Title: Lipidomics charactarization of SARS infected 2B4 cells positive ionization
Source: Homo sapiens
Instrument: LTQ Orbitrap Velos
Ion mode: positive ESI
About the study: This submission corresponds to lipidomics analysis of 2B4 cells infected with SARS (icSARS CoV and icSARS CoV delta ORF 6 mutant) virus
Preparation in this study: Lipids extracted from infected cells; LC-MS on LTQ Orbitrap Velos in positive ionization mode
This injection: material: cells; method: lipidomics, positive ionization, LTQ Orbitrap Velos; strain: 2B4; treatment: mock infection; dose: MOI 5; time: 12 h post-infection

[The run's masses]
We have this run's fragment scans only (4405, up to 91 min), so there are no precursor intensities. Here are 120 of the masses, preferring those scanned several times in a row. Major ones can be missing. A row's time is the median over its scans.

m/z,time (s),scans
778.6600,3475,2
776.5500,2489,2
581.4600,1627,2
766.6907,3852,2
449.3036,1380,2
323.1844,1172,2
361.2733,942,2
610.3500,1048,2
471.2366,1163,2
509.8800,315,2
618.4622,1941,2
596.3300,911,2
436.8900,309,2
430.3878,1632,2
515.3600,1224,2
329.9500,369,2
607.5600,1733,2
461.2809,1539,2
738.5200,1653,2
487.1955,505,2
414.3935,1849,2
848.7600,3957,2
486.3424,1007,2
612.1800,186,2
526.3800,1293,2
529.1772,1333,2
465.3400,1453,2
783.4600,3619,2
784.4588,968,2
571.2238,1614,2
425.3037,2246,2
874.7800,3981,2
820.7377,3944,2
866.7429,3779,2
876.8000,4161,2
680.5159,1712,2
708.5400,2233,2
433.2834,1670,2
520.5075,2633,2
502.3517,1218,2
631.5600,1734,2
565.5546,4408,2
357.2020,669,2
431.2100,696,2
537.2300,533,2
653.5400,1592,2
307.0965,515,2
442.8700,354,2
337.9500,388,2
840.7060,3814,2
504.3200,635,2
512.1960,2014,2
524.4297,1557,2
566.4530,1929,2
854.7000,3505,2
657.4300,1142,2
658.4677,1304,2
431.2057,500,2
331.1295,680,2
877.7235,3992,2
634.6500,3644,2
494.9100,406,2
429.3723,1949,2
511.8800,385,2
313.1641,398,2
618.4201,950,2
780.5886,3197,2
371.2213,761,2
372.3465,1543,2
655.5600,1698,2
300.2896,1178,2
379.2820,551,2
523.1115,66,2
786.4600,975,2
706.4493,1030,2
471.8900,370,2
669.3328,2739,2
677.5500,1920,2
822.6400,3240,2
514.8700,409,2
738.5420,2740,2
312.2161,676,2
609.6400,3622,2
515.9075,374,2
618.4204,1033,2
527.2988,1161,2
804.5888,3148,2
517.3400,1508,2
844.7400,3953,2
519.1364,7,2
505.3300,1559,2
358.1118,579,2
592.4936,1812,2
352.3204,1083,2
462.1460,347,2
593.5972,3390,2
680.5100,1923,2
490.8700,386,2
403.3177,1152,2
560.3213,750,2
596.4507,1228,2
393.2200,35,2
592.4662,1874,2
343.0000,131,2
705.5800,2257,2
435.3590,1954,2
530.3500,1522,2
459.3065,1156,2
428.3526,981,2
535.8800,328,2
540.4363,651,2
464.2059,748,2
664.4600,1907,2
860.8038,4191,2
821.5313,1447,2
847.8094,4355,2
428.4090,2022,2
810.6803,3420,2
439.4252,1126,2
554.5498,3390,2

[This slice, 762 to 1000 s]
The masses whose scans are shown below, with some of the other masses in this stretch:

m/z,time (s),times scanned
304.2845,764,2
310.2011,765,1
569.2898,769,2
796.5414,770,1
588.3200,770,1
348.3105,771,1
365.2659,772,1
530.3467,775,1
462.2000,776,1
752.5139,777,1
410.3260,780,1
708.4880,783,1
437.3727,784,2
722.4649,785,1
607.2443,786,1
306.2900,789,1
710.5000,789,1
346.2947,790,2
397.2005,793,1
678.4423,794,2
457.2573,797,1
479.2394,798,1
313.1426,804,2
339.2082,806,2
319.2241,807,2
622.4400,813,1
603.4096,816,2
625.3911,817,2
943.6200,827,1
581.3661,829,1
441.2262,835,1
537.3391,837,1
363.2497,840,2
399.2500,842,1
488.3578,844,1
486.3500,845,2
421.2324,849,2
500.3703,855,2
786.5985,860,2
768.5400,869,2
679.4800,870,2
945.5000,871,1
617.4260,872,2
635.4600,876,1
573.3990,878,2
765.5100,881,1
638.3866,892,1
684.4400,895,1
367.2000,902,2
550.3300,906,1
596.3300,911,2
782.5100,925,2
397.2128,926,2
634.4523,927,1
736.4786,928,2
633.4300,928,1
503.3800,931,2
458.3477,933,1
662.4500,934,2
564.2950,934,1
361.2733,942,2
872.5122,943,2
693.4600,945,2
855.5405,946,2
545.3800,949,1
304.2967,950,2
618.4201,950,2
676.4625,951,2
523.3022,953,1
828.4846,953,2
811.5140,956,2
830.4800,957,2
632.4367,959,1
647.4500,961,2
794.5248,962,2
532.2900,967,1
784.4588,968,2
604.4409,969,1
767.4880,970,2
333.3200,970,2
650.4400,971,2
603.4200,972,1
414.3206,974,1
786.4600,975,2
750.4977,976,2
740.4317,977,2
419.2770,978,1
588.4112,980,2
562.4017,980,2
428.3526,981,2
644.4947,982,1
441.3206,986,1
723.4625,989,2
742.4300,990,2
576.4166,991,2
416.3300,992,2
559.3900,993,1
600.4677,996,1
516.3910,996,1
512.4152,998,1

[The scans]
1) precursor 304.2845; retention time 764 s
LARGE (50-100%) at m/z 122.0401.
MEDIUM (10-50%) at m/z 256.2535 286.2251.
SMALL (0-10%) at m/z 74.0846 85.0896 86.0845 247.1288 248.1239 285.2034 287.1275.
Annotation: Best ion formula, uncertain: C17H38NO3+. This scan alone may not settle the call. Much of the strong signal is not assigned to this ion.

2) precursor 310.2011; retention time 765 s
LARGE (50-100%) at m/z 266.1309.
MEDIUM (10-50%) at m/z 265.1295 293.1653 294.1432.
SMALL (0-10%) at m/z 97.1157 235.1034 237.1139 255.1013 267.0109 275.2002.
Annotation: Best ion formula, uncertain: C17H28NO4+. Much of the strong signal is not assigned to this ion.

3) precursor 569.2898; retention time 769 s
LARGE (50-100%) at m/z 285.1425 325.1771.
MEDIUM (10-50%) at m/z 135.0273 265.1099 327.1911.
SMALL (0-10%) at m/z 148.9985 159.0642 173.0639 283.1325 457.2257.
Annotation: Best ion formula, uncertain: C36H41O6+. This scan alone may not settle the call. Much of the strong signal is not assigned to this ion.

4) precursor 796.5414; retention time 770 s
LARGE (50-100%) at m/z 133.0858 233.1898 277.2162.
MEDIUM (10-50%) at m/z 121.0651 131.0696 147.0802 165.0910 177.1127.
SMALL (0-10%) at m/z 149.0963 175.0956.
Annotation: Ion C40H78NO14+, likely [M+NH4]+ of C40H74O14; structure open. (p = 0.90).
Peak assignments: 277.2162 C18H29O2+; 233.1898 C16H25O+; 177.1127 C8H17O4+; 175.0956 C8H15O4+; 165.0910 C10H13O2+; 149.0963 C10H13O+; 147.0802 C10H11O+; 133.0858 C6H13O3+; 131.0696 C6H11O3+; 121.0651 C8H9O+
Ranked candidates for C40H74O14 [M+NH4]+: Triton X-100.13, CC(C)(C)CC(C)(C)c1ccc(OCCOCCOCCOCCOCCOCCOCCOCCOCCOCCOCCOCCOCCO)cc1, p=0.46; CCCCCCCCc1ccc(OCCOCCOCCOCCOCCOCCOCCOCCOCCOCCOCCOCCOCCO)cc1, p=0.13; something else, p=0.41

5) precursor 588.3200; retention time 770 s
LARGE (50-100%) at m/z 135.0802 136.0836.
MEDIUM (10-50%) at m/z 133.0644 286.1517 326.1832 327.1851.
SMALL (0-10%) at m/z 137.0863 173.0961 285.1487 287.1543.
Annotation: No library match. Formula: undetermined. By mass alone: 135.0802 C9H11O+.

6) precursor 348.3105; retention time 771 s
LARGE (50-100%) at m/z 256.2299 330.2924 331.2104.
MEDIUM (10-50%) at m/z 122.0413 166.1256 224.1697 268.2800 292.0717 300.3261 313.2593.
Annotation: Ion formula C19H42NO4+; adduct and structure open. This scan alone may not settle the call. Much of the strong signal is not assigned to this ion.

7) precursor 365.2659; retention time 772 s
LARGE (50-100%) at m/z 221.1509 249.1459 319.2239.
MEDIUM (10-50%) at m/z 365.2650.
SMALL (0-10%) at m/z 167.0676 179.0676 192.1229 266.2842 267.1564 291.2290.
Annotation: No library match. Tentative formulas, best first: C20H38NaO4+ 0.20; C20H36F3O2+ 0.13. Mass differences fit C2H6O to 319.2239.

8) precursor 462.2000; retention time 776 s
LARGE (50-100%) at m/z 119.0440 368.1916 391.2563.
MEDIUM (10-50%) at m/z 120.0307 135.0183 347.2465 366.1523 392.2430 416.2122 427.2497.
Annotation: Best ion formula, uncertain: C26H28N3O5+. This scan alone may not settle the call.

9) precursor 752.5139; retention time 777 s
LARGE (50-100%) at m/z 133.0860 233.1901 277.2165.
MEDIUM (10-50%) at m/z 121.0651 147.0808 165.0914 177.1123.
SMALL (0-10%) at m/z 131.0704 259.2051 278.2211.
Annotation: [M+NH4]+ of C38H70O13; a weak lead is CC(C)(C)CC(C)(C)c1ccc(OCCOCCOCCOCCOCCOCCOCCOCCOCCOCCOCCOCCO)cc1 or something close to it. (p = 0.51).
Peak assignments: 277.2165 C18H29O2+; 259.2051 C18H27O+; 233.1901 C16H25O+; 177.1123 C8H17O4+; 165.0914 C10H13O2+; 147.0808 C10H11O+; 133.0860 C6H13O3+; 131.0704 C6H11O3+; 121.0651 C8H9O+
Ranked candidates for C38H70O13 [M+NH4]+: CC(C)(C)CC(C)(C)c1ccc(OCCOCCOCCOCCOCCOCCOCCOCCOCCOCCOCCOCCO)cc1, p=0.42; CCCCCCCCc1ccc(OCCOCCOCCOCCOCCOCCOCCOCCOCCOCCOCCOCCO)cc1, p=0.17; something else, p=0.41

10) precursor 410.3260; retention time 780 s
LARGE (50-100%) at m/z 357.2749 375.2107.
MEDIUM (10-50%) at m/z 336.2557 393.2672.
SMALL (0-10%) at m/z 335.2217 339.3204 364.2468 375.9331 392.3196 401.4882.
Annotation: Best ion formula, uncertain: C24H44NO4+. Much of the strong signal is not assigned to this ion.

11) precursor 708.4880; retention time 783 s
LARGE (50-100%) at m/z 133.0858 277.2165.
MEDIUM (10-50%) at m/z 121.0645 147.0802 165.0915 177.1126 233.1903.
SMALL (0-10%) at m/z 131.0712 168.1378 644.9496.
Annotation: Ion C36H70NO12+, likely [M+NH4]+ of C36H66O12; structure open. (p = 0.87).
Peak assignments: 277.2165 C18H29O2+; 233.1903 C16H25O+; 177.1126 C8H17O4+; 168.1378 C10H18NO+; 165.0915 C10H13O2+; 147.0802 C10H11O+; 133.0858 C6H13O3+; 121.0645 C8H9O+
Ranked candidates for C36H66O12 [M+NH4]+: Octoxynol-11, CC(C)(C)CC(C)(C)c1ccc(OCCOCCOCCOCCOCCOCCOCCOCCOCCOCCOCCO)cc1, p=0.44; CCCCCCCCc1ccc(OCCOCCOCCOCCOCCOCCOCCOCCOCCOCCOCCO)cc1, p=0.20; something else, p=0.36

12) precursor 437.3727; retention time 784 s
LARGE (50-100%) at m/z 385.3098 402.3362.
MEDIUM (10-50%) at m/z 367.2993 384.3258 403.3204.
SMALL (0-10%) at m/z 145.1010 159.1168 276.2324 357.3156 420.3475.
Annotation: Best ion formula, uncertain: C26H49N2O3+. This scan alone may not settle the call.

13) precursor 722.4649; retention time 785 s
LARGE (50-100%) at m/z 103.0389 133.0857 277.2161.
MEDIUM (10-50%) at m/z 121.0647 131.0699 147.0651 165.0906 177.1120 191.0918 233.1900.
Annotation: Ion C36H68NO13+, likely [M+NH4]+ of C36H64O13; structure open. (p = 0.89).
Peak assignments: 277.2161 C18H29O2+; 233.1900 C16H25O+; 191.0918 C8H15O5+; 177.1120 C8H17O4+; 165.0906 C10H13O2+; 147.0651 C6H11O4+; 133.0857 C6H13O3+; 131.0699 C6H11O3+; 121.0647 C8H9O+; 103.0389 C4H7O3+
Ranked candidates for C36H64O13 [M+NH4]+: CC(C)(C)CC(C)(C)c1ccc(OCCOCCOCCOCCOCCOCCOCCOCCOCCOCCOCC(=O)O)cc1, p=0.53; CCCCCCCCc1ccc(OCCOCCOCCOCCOCCOCCOCCOCCOCCOCCOCC(=O)O)cc1, p=0.14; something else, p=0.33

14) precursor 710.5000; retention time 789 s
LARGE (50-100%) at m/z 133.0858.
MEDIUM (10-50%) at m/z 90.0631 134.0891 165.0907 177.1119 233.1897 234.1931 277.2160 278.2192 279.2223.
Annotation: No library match. Formula: undetermined. By mass alone: 133.0858 C6H13O3+. Commonly read as 133.0858 (polyethylene glycol unit), though other structures fit.

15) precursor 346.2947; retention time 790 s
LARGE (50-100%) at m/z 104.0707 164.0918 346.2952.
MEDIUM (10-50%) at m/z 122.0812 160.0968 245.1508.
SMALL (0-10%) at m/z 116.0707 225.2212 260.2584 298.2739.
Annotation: Ion formula C19H40NO4+; adduct and structure open. (p = 0.94).
Peak assignments: 346.2952 C19H40NO4+ precursor; 298.2739 C18H36NO2+ (loss of CH4O2); 260.2584 C15H34NO2+ (loss of C4H6O2); 225.2212 C15H29O+ (loss of C4H11NO3); 164.0918 C6H14NO4+ (loss of C13H26); 160.0968 C7H14NO3+ (loss of C12H26O); 122.0812 C4H12NO3+; 104.0707 C4H10NO2+

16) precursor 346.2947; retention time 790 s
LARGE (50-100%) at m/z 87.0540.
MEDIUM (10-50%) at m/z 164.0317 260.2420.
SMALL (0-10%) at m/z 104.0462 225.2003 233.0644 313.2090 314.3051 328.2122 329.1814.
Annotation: Ion formula C19H40NO4+; adduct and structure open. This scan alone may not settle the call.

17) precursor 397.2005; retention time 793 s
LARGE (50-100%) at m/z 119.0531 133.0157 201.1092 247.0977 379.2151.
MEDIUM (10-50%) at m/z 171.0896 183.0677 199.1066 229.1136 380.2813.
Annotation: Best ion formula, uncertain: C24H29O5+. This scan alone may not settle the call. Much of the strong signal is not assigned to this ion.

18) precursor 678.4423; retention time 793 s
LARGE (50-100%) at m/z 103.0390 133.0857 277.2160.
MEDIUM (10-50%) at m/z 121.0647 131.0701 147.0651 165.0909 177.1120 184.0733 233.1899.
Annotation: Ion C34H64NO12+, likely [M+NH4]+ of C34H60O12; structure open. (p = 0.96).
Peak assignments: 277.2160 C18H29O2+; 233.1899 C16H25O+; 177.1120 C8H17O4+; 165.0909 C10H13O2+; 147.0651 C6H11O4+; 133.0857 C6H13O3+; 131.0701 C6H11O3+; 121.0647 C8H9O+; 103.0390 C4H7O3+
Ranked candidates for C34H60O12 [M+NH4]+: CC(C)(C)CC(C)(C)c1ccc(OCCOCCOCCOCCOCCOCCOCCOCCOCCOCC(=O)O)cc1 (in silico), p=0.14; CCCCCCCCc1ccc(OCCOCCOCCOCCOCCOCCOCCOCCOCCOCC(=O)O)cc1, p=0.14; something else, p=0.72

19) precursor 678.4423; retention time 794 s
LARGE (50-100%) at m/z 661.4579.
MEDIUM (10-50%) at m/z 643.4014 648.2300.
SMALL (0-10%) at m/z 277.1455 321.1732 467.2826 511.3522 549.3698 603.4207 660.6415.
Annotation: Ion formula C34H64NO12+; adduct and structure open. This scan alone may not settle the call. Much of the strong signal is not assigned to this ion.

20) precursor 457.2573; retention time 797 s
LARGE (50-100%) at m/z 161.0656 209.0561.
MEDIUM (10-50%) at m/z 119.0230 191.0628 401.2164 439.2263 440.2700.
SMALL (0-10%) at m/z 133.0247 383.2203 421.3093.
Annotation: Best ion formula, uncertain: C27H37O6+. This scan alone may not settle the call. Much of the strong signal is not assigned to this ion.

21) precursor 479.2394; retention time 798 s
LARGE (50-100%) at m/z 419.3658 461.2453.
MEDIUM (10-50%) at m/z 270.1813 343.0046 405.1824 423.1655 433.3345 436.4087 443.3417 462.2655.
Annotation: Best ion formula, uncertain: C27H36NaO6+. Much of the strong signal is not assigned to this ion.

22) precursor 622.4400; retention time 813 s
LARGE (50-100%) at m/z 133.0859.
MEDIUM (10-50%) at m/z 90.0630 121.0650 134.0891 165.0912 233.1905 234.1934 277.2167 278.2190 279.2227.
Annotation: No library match. Formula: undetermined. By mass alone: 165.0912 C10H13O2+, 133.0859 C6H13O3+, 121.0650 C8H9O+. Commonly read as 133.0859 (polyethylene glycol unit), though other structures fit.

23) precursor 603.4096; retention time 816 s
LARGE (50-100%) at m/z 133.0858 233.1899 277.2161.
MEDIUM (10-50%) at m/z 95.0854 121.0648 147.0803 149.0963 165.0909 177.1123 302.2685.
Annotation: Ion formula C32H59O10+; adduct and structure open. (p = 0.90).
Peak assignments: 277.2161 C18H29O2+; 233.1899 C16H25O+; 177.1123 C8H17O4+; 165.0909 C10H13O2+; 149.0963 C10H13O+; 147.0803 C10H11O+; 133.0858 C6H13O3+; 121.0648 C8H9O+; 95.0854 C7H11+

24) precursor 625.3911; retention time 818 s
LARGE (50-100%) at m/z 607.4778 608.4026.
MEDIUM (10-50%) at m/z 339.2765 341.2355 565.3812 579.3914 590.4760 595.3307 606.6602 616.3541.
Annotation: Best ion formula, uncertain: C32H58NaO10+. This ion alone may not settle the call.

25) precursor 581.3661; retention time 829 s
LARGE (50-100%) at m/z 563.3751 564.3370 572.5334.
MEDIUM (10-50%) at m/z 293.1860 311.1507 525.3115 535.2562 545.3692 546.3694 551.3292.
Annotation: Best ion formula, uncertain: C30H54NaO9+. This ion alone may not settle the call.

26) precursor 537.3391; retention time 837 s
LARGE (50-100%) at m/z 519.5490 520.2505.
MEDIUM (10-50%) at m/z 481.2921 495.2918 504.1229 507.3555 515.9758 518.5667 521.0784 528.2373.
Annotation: Ion formula C28H50NaO8+; adduct and structure open. This ion alone may not settle the call. Much of the strong signal is not assigned to this ion.

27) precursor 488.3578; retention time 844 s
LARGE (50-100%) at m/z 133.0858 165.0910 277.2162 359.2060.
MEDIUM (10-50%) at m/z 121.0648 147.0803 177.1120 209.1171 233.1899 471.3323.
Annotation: [M+NH4]+ of C26H46O7; a weak lead is CC(C)(C)CC(C)(C)c1ccc(OCCOCCOCCOCCOCCOCCO)cc1 or something close to it. (p = 0.53). Likely class: Benzene and substituted derivatives.
Peak assignments: 471.3323 C26H47O7+ (loss of NH3); 359.2060 C18H31O7+ (loss of C8H19N); 233.1899 C16H25O+; 209.1171 C12H17O3+; 165.0910 C10H13O2+; 147.0803 C10H11O+; 121.0648 C8H9O+
Ranked candidates for C26H46O7 [M+NH4]+: CC(C)(C)CC(C)(C)c1ccc(OCCOCCOCCOCCOCCOCCO)cc1, p=0.42; something else, p=0.58

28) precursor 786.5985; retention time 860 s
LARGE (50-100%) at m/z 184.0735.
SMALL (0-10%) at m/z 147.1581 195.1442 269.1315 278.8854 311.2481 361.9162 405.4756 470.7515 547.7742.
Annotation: PC 36:2, C44H84NO8P, [M+H]+; phosphatidylcholine by its class-specific fragments. Only the total of carbons and double bonds is known.
Peak assignments: 269.1315 C21H17+; 184.0735 C5H15NO4P+

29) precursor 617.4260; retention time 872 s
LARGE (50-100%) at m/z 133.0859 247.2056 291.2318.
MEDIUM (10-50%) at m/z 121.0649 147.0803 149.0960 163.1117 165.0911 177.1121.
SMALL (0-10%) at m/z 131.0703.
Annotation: Tentative: Nonoxynol-9 (C33H60O10, [M+H]+), CCCCCCCCCc1ccc(OCCOCCOCCOCCOCCOCCOCCOCCOCCO)cc1, or a close isomer.
Peak assignments: 291.2318 C19H31O2+; 247.2056 C17H27O+; 177.1121 C8H17O4+; 165.0911 C10H13O2+; 149.0960 C10H13O+; 147.0803 C10H11O+; 133.0859 C6H13O3+; 121.0649 C8H9O+

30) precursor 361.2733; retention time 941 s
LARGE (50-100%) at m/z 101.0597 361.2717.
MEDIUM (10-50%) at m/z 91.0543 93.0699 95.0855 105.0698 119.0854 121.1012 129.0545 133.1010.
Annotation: Ion formula C23H37O3+; adduct and structure open. (p = 1.00).
Peak assignments: 361.2717 C23H37O3+ precursor; 133.1010 C10H13+; 129.0545 C6H9O3+; 121.1012 C9H13+; 119.0854 C9H11+; 105.0698 C8H9+; 101.0597 C5H9O2+; 95.0855 C7H11+; 93.0699 C7H9+; 91.0543 C7H7+

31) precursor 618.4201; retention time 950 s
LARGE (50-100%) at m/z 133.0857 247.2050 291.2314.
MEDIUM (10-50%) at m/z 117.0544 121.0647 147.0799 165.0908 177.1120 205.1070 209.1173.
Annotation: Ion C32H60NO10+, likely [M+NH4]+ of C32H56O10; structure open. (p = 0.92). Likely class: Benzene and substituted derivatives.
Peak assignments: 291.2314 C19H31O2+; 247.2050 C17H27O+; 209.1173 C12H17O3+; 205.1070 C9H17O5+; 177.1120 C8H17O4+; 165.0908 C10H13O2+; 147.0799 C10H11O+; 133.0857 C6H13O3+; 121.0647 C8H9O+; 117.0544 C5H9O3+
Ranked candidates for C32H56O10 [M+NH4]+: CCCCCCCCCc1ccc(OCCOCCOCCOCCOCCOCCOCCOCCC(=O)O)cc1, p=0.48; CCCCCCCCCc1ccc(OCCOCCOCCOCCOCCOCCOCCOCC(=O)OC)cc1, p=0.06; something else, p=0.46

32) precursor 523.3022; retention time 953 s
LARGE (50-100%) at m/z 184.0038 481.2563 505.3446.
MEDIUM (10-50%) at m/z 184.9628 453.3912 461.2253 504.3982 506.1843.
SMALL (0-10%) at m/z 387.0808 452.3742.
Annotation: Best ion formula, uncertain: C30H44NaO6+.

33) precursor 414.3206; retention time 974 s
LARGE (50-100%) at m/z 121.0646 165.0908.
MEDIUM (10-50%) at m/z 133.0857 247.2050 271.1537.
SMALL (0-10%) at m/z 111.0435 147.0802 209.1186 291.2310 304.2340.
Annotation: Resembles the [M+NH4]+ spectrum of MG 18:3 (m/z 370.2952); the precursor differs by +C2H4O. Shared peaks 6, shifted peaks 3. Likely C23H40O5, observed as [M+NH4]+. The formula is firmer than the structure.
Peak assignments: 271.1537 C14H23O5+ (loss of C9H21N); 165.0908 C10H13O2+; 147.0802 C10H11O+; 121.0646 C8H9O+

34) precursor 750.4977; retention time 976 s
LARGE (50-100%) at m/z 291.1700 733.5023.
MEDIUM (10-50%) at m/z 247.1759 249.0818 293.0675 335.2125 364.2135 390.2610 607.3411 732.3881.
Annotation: Ion formula C38H72NO13+; adduct and structure open. This scan alone may not settle the call.

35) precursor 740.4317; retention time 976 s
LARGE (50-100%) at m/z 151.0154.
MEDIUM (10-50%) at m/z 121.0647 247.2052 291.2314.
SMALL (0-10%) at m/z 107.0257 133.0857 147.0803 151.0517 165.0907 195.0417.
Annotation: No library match. Tentative formulas, best first: C35H67NO13P+ 0.16. By mass alone: 133.0857 C6H13O3+, 121.0647 C8H9O+.

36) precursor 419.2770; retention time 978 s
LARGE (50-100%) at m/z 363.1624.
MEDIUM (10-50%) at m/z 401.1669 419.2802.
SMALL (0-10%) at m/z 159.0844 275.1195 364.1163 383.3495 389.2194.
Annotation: Elutes with scan 33, and together they fit one molecule, C23H40O5, as [M+NH4]+ there and [M+Na]+ here. So this ion is probably C23H40NaO5+.

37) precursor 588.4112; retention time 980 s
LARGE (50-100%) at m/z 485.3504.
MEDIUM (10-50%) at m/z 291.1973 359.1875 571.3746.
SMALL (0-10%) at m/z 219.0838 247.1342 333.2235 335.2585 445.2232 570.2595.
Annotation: Best ion formula, uncertain: C31H58NO9+. This scan alone may not settle the call. (p = 0.76).
Peak assignments: 485.3504 C30H47NO4+•; 335.2585 C21H35O3+; 291.1973 C21H25N+•

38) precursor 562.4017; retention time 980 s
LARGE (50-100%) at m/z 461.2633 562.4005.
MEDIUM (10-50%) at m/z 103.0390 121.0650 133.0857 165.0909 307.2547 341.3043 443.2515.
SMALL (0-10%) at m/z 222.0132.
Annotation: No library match. Formula: undetermined. By mass alone: 133.0857 C6H13O3+, 121.0650 C8H9O+, 103.0390 C4H7O3+. Commonly read as 133.0857 (polyethylene glycol unit), though other structures fit.

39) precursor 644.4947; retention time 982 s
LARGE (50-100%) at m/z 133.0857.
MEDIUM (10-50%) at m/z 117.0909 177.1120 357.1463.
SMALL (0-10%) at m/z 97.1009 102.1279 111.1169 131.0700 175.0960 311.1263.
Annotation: [M+NH4]+ of C32H66O11; a weak lead is CCCCCCCCCCCCOCCOCCOCCOCCOCCOCCOCCOCCOCCOCCO or something close to it. (p = 0.66).
Peak assignments: 177.1120 C8H17O4+; 133.0857 C6H13O3+; 117.0909 C6H13O2+; 97.1009 C7H13+

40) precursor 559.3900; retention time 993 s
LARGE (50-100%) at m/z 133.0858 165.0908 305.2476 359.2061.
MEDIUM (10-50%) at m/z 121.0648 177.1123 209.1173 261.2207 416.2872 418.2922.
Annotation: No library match. Formula: undetermined. By mass alone: 133.0858 C6H13O3+, 121.0648 C8H9O+. Commonly read as 133.0858 (polyethylene glycol unit), though other structures fit.

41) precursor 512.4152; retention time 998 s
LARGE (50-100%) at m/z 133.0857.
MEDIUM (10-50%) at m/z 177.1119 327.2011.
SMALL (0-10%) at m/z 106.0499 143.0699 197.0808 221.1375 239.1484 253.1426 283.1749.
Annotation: Ion C26H58NO8+, likely [M+NH4]+ of C26H54O8; structure open. (p = 0.95). Likely class: Organooxygen compounds.
Peak assignments: 327.2011 C14H31O8+ (loss of C12H27N); 283.1749 C12H27O7+; 239.1484 C10H23O6+; 177.1119 C8H17O4+; 133.0857 C6H13O3+
Ranked candidates for C26H54O8 [M+NH4]+: Dodecylheptaglycol, CCCCCCCCCCCCOCCOCCOCCOCCOCCOCCOCCO, p=0.33; CCCCCCCCCCC(C)OCCOCCOCCOCCOCCOCCOCCO (in silico), p=0.04; CCCCCCCC(CCCC)OCCOCCOCCOCCOCCOCCOCCO, p=0.04; something else, p=0.59

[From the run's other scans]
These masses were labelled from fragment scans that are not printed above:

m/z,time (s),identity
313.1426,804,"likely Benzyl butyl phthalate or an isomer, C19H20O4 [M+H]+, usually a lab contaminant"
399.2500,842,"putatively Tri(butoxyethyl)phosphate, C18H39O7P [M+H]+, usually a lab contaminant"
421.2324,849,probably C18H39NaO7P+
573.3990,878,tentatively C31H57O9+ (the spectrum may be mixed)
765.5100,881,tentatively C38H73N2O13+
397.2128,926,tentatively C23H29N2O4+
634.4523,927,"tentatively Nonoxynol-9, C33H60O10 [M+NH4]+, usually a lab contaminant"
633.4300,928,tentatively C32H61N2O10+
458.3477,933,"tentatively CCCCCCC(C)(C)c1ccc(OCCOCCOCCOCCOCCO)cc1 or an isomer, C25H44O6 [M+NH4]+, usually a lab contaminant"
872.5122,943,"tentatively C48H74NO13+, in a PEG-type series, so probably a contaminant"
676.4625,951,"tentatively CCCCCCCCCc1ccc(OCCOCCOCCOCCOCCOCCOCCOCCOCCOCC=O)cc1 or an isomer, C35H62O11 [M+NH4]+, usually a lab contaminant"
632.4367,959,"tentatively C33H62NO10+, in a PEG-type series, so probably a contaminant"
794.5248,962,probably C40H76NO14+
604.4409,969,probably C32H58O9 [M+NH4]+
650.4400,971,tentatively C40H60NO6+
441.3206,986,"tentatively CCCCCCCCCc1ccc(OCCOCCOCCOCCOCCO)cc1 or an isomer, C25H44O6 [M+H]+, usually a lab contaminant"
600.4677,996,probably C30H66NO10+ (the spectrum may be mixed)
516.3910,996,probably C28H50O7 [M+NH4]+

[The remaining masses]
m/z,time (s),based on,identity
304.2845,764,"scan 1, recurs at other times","tentatively C17H38NO3+ (the spectrum may be mixed) (perhaps background, or a peak's tail)"
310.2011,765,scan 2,tentatively C17H28NO4+ (the spectrum may be mixed)
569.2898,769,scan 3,tentatively C36H41O6+ (the spectrum may be mixed)
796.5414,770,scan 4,probably C40H74O14 [M+NH4]+
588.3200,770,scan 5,unassigned
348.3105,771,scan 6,probably C19H42NO4+ (the spectrum may be mixed)
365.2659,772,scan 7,unassigned
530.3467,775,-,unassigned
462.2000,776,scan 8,tentatively C26H28N3O5+
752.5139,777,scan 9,"tentatively CC(C)(C)CC(C)(C)c1ccc(OCCOCCOCCOCCOCCOCCOCCOCCOCCOCCOCCOCCO)cc1 or an isomer, C38H70O13 [M+NH4]+, usually a lab contaminant"
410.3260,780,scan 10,tentatively C24H44NO4+ (the spectrum may be mixed)
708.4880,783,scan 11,probably C36H66O12 [M+NH4]+
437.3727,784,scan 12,tentatively C26H49N2O3+
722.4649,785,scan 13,probably C36H64O13 [M+NH4]+
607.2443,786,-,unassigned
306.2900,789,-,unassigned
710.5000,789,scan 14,unassigned
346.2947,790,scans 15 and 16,C19H40NO4+
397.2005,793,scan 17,tentatively C24H29O5+ (the spectrum may be mixed)
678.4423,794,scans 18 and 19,probably C34H60O12 [M+NH4]+
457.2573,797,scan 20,tentatively C27H37O6+ (the spectrum may be mixed)
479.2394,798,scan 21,tentatively C27H36NaO6+ (the spectrum may be mixed)
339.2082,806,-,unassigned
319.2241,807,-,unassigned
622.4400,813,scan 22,unassigned
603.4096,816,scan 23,C32H59O10+
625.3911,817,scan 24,tentatively C32H58NaO10+
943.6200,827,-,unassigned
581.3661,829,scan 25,tentatively C30H54NaO9+
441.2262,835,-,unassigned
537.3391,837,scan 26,probably C28H50NaO8+ (the spectrum may be mixed)
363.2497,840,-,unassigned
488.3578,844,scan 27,"tentatively CC(C)(C)CC(C)(C)c1ccc(OCCOCCOCCOCCOCCOCCO)cc1 or an isomer, C26H46O7 [M+NH4]+, usually a lab contaminant"
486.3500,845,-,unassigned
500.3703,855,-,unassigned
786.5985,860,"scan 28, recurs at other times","PC 36:2, C44H84NO8P [M+H]+ (perhaps background, or a peak's tail)"
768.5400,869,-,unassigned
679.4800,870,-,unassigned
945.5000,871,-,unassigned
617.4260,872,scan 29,"tentatively Nonoxynol-9 or an isomer, C33H60O10 [M+H]+, usually a lab contaminant"
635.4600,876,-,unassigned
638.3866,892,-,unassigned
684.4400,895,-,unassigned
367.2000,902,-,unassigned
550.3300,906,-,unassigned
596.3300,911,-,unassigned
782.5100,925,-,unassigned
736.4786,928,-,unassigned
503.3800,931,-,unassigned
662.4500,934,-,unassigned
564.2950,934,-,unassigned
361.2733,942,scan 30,C23H37O3+
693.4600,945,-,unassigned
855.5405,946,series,"likely an ethoxylated polymer, in a series with steps of C2H4O"
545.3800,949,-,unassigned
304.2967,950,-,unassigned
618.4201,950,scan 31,probably C32H56O10 [M+NH4]+
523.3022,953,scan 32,tentatively C30H44NaO6+
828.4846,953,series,"likely an ethoxylated polymer, in a series with steps of C2H4O"
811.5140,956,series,"likely an ethoxylated polymer, in a series with steps of C2H4O"
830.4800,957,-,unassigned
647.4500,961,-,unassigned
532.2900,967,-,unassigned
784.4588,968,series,"likely an ethoxylated polymer, in a series with steps of C2H4O"
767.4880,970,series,"likely an ethoxylated polymer, in a series with steps of C2H4O"
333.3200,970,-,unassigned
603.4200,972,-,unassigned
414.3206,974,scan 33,probably C23H40O5 [M+NH4]+
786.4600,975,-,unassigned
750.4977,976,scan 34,probably C38H72NO13+
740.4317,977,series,"likely an ethoxylated polymer, in a series with steps of C2H4O"
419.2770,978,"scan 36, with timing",probably [M+Na]+ of the molecule that gives 414.3206 (C23H40O5)
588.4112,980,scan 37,"tentatively C31H58NO9+, in a PEG-type series, so probably a contaminant"
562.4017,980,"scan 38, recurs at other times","unassigned (perhaps background, or a peak's tail)"
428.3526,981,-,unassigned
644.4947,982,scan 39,"tentatively CCCCCCCCCCCCOCCOCCOCCOCCOCCOCCOCCOCCOCCOCCO or an isomer, C32H66O11 [M+NH4]+, usually a lab contaminant"
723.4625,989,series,"likely an ethoxylated polymer, in a series with steps of C2H4O"
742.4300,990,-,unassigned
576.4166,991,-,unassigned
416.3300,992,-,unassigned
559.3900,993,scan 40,unassigned
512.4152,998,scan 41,probably C26H54O8 [M+NH4]+

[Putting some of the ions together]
- At 974 s, 2 masses probably come from one molecule, C23H40O5: 414.3206 [M+NH4]+ and 419.2770 [M+Na]+.